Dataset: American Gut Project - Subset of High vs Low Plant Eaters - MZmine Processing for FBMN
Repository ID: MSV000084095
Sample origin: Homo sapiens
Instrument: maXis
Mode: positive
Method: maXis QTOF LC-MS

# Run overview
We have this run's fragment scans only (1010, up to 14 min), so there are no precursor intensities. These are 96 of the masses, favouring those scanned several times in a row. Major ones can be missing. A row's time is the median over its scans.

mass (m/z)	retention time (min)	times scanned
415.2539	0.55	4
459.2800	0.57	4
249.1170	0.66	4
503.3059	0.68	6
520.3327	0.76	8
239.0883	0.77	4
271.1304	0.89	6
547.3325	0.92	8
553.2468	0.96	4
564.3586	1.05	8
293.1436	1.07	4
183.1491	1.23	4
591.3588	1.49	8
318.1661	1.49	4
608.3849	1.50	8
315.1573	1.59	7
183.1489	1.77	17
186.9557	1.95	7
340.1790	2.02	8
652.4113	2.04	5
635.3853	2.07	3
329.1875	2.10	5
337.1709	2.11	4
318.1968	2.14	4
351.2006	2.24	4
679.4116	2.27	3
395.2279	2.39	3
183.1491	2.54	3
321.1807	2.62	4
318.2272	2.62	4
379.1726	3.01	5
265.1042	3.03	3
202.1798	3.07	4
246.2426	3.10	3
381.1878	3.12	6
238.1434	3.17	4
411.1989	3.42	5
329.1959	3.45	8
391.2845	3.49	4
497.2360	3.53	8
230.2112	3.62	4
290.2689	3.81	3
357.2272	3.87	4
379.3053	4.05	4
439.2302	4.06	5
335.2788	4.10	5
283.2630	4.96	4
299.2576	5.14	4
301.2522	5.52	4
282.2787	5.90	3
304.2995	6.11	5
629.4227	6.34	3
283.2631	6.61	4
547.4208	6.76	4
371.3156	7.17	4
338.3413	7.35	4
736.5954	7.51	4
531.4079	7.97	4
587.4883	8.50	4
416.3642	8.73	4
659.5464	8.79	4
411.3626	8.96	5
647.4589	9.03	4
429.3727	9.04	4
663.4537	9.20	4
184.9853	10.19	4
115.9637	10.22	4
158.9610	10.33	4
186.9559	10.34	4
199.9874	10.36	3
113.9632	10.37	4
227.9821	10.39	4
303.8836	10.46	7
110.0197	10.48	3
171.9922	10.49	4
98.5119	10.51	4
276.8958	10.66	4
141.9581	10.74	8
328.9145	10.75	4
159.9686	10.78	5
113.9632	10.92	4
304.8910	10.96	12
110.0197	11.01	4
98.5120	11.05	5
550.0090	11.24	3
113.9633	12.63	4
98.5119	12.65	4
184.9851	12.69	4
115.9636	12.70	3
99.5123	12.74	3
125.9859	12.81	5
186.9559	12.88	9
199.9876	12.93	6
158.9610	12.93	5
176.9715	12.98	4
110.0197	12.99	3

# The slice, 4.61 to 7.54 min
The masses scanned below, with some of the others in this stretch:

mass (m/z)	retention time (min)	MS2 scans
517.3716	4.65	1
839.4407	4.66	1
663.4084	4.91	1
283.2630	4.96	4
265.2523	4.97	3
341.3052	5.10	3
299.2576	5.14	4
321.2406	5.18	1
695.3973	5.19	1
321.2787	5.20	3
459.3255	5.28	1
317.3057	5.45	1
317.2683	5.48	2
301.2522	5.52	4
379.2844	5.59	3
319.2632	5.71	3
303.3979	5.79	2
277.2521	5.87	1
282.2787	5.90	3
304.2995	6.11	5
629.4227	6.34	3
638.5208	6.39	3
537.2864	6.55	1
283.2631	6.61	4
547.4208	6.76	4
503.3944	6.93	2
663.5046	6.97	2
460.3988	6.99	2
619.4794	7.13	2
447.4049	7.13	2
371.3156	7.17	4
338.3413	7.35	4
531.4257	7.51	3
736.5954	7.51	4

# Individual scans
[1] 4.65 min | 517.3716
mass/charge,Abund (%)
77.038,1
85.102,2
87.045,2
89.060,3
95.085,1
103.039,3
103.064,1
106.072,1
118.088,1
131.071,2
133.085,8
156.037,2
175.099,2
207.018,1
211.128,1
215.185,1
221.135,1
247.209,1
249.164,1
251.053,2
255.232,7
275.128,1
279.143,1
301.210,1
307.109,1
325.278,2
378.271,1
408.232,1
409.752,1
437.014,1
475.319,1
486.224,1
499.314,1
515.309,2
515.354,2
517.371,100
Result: Best ion formula, uncertain: C26H54NaO8+. Another ion of the same compound would help confirm this.

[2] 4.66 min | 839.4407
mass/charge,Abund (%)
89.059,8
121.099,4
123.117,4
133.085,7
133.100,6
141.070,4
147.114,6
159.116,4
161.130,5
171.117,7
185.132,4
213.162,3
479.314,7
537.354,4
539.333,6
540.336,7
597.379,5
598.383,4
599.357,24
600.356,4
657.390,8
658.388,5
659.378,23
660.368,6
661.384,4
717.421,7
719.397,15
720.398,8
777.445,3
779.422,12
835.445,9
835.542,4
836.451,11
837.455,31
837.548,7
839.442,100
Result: Precursor loses C6H12O6 to 659.378. Small ions: 171.117 C13H15+, 159.116 C12H15+, 141.070 C11H9+, 133.100 C10H13+, 123.117 C9H15+, 89.059 C4H9O2+. Possible markers: 89.059 (polyethylene glycol unit). No formula scored well. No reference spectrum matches.

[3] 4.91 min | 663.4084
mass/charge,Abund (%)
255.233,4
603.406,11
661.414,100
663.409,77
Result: Best ion formula, uncertain: C32H64KO11+. Another ion of the same compound would help confirm this.

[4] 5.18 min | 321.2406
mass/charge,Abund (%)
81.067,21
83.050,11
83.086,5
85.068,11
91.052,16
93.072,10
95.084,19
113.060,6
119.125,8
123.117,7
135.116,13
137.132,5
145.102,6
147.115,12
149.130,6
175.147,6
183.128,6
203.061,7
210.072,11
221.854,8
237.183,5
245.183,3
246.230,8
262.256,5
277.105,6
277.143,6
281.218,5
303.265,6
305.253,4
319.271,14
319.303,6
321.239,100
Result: The ion is C18H34NaO3+. Another ion of the same compound would help confirm this.

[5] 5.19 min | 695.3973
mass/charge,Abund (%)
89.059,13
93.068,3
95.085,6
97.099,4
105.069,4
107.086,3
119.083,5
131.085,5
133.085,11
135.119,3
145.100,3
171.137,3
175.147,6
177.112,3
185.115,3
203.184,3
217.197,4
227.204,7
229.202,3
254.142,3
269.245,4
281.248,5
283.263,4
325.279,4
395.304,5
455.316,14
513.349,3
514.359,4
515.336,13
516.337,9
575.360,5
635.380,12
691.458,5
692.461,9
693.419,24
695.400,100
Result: Small ions: 145.100 C11H13+, 131.085 C10H11+, 107.086 C8H11+, 95.085 C7H11+, 89.059 C4H9O2+. Possible markers: 89.059 (polyethylene glycol unit). No formula scored well. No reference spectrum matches.

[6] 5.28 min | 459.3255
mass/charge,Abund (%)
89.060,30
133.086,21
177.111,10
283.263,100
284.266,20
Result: Small ions: 133.086 C6H13O3+, 89.060 C4H9O2+. Possible markers: 133.086 (polyethylene glycol unit), 89.060 (polyethylene glycol unit). No formula scored well. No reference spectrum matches.

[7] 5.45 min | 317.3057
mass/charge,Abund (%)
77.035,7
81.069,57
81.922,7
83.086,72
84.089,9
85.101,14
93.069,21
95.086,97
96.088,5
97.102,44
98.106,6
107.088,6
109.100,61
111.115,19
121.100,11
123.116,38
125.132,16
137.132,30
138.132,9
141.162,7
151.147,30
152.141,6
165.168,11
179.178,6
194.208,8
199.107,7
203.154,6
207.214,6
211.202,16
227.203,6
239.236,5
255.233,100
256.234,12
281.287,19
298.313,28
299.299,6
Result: Likely formula C19H40O3 ([M+H]+, ion C19H41O3+). Estimated probability 0.96. Likely class: Fatty Acyls.
Peak assignments:
- 239.236 = C16H31O+
- 151.147 = C11H19+
- 137.132 = C10H17+
- 125.132 = C9H17+
- 123.116 = C9H15+
- 121.100 = C9H13+
- 109.100 = C8H13+
- 97.102 = C7H13+
- 93.069 = C7H9+
- 85.101 = C6H13+
- 83.086 = C6H11+
- 81.069 = C6H9+

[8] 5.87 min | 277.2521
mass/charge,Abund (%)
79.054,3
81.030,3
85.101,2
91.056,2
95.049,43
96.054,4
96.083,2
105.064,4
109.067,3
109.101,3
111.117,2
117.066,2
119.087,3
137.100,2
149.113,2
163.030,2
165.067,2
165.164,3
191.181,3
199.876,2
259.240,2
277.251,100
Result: Best ion formula, uncertain: C19H33O+. Another ion of the same compound would help confirm this. Estimated probability 0.82.
Peak assignments:
- 277.251 = C19H33O+ precursor
- 259.240 = C19H31+ (H2O lost)
- 165.164 = C12H21+ (C7H12O lost)
- 111.117 = C8H15+ (C11H18O lost)
- 109.101 = C8H13+ (C11H20O lost)
- 95.049 = C6H7O+ (C13H26 lost)
- 85.101 = C6H13+ (C13H20O lost)
- 79.054 = C6H7+ (C13H26O lost)

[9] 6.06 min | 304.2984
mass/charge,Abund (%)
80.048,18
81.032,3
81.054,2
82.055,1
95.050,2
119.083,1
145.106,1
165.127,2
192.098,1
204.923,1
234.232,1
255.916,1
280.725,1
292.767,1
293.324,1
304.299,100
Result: Best ion formula, uncertain: C21H38N+.

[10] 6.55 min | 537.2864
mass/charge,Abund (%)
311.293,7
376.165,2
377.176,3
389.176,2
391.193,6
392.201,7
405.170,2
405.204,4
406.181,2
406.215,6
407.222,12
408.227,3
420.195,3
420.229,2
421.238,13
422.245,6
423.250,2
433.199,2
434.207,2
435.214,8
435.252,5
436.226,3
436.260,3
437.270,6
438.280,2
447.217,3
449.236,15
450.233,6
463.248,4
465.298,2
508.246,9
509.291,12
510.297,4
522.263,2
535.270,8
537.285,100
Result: Likely formula C33H36N4O3 ([M+H]+, ion C33H37N4O3+). This scan alone may not settle the call. Estimated probability 0.87.
Peak assignments:
- 537.285 = C33H37N4O3+ precursor
- 522.263 = C32H34N4O3+•
- 509.291 = C32H37N4O2+ (CO lost)
- 508.246 = C31H32N4O3+•
- 465.298 = C31H37N4+ (C2O3 lost)
- 463.248 = C30H31N4O+ (C3H6O2 lost)
- 449.236 = C31H31NO2+•
- 447.217 = C29H27N4O+ (C4H10O2 lost)
- 438.280 = C31H36NO+ (C2HN3O2 lost)
- 437.270 = C29H33N4+ (C4H4O3 lost)
- 436.226 = C30H30NO2+ (C3H7N3O lost)
- 435.252 = C29H31N4+ (C4H6O3 lost)
- 435.214 = C28H27N4O+ (C5H10O2 lost)
- 434.207 = C30H28NO2+ (C3H9N3O lost)
- 433.199 = C28H25N4O+ (C5H12O2 lost)
- 422.245 = C30H32NO+ (C3H5N3O2 lost)
- 421.238 = C28H29N4+ (C5H8O3 lost)
- 420.195 = C29H26NO2+ (C4H11N3O lost)
- 407.222 = C27H27N4+ (C6H10O3 lost)
- 406.215 = C29H28NO+ (C4H9N3O2 lost)
- 405.204 = C27H25N4+ (C6H12O3 lost)
- 405.170 = C26H21N4O+ (C7H16O2 lost)
- 392.201 = C28H26NO+ (C5H11N3O2 lost)
- 391.193 = C28H25NO+•
- 389.176 = C26H21N4+ (C7H16O3 lost)
- 376.165 = C22H22N3O3+ (C11H15N lost)

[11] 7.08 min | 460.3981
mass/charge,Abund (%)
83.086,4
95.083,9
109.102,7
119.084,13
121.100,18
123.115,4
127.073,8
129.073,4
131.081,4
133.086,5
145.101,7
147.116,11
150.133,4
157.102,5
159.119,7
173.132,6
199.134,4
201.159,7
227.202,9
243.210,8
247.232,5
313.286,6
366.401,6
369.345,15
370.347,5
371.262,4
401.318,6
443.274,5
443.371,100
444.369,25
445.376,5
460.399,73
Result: Precursor loses NH3 to 443.371. Ranked ion formulas (unconfirmed): C26H54NO5+ 0.80. If right, neutral C26H50O5, [M+NH4]+. Under C26H54NO5+: peaks explained: 444.369 C25H50NO5+, 443.371 C26H51O5+, 313.286 C23H37+, 243.210 C18H27+, 173.132 C13H17+, 147.116 C11H15+, 145.101 C11H13+, 121.100 C9H13+, 119.084 C9H11+, 83.086 C6H11+. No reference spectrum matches.

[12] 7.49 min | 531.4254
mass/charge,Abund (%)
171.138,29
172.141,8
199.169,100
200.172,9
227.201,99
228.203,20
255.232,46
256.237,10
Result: Best ion formula, uncertain: C30H59O7+. Estimated probability 0.59.
Peak assignments:
- 255.232 = C16H31O2+
- 227.201 = C14H27O2+
- 199.169 = C12H23O2+
- 171.138 = C10H19O2+
Candidates for C30H58O7 [M+H]+, with the chance of each:
- 48% CCCCCCCCCCCC(=O)OCCOCCOCCOCCOC(=O)CCCCCCCCC
- 52% not listed

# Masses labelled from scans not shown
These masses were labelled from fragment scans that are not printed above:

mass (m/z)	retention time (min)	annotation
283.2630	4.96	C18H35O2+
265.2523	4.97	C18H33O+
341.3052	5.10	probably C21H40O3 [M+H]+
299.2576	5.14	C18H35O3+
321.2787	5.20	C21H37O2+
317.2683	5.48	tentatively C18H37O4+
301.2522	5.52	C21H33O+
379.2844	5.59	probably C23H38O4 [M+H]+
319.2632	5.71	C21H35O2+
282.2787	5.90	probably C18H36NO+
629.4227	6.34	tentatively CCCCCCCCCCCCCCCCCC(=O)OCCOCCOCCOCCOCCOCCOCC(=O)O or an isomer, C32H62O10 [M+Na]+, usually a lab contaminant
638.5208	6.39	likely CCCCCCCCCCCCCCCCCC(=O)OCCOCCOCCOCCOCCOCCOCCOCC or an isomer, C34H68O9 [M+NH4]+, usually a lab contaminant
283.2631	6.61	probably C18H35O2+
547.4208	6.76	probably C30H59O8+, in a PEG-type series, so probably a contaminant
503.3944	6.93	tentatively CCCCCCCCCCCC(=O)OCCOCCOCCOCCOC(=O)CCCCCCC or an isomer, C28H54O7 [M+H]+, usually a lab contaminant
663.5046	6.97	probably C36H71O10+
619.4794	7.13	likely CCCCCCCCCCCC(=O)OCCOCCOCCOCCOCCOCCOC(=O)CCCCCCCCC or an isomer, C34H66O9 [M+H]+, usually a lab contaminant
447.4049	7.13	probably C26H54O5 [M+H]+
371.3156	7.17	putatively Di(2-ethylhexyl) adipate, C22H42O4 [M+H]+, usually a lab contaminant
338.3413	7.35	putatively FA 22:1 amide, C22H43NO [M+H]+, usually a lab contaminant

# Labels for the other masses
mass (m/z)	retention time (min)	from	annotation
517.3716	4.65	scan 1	tentatively C26H54NaO8+
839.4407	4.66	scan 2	unlabelled
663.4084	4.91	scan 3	tentatively C32H64KO11+
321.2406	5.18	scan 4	probably C18H34NaO3+
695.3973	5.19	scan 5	unlabelled
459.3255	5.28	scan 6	unlabelled
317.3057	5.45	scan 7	probably C19H40O3 [M+H]+
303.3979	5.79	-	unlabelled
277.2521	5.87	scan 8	tentatively C19H33O+
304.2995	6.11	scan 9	tentatively C21H38N+
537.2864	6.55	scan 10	probably C33H36N4O3 [M+H]+
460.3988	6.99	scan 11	unlabelled
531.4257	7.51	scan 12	tentatively C30H59O7+
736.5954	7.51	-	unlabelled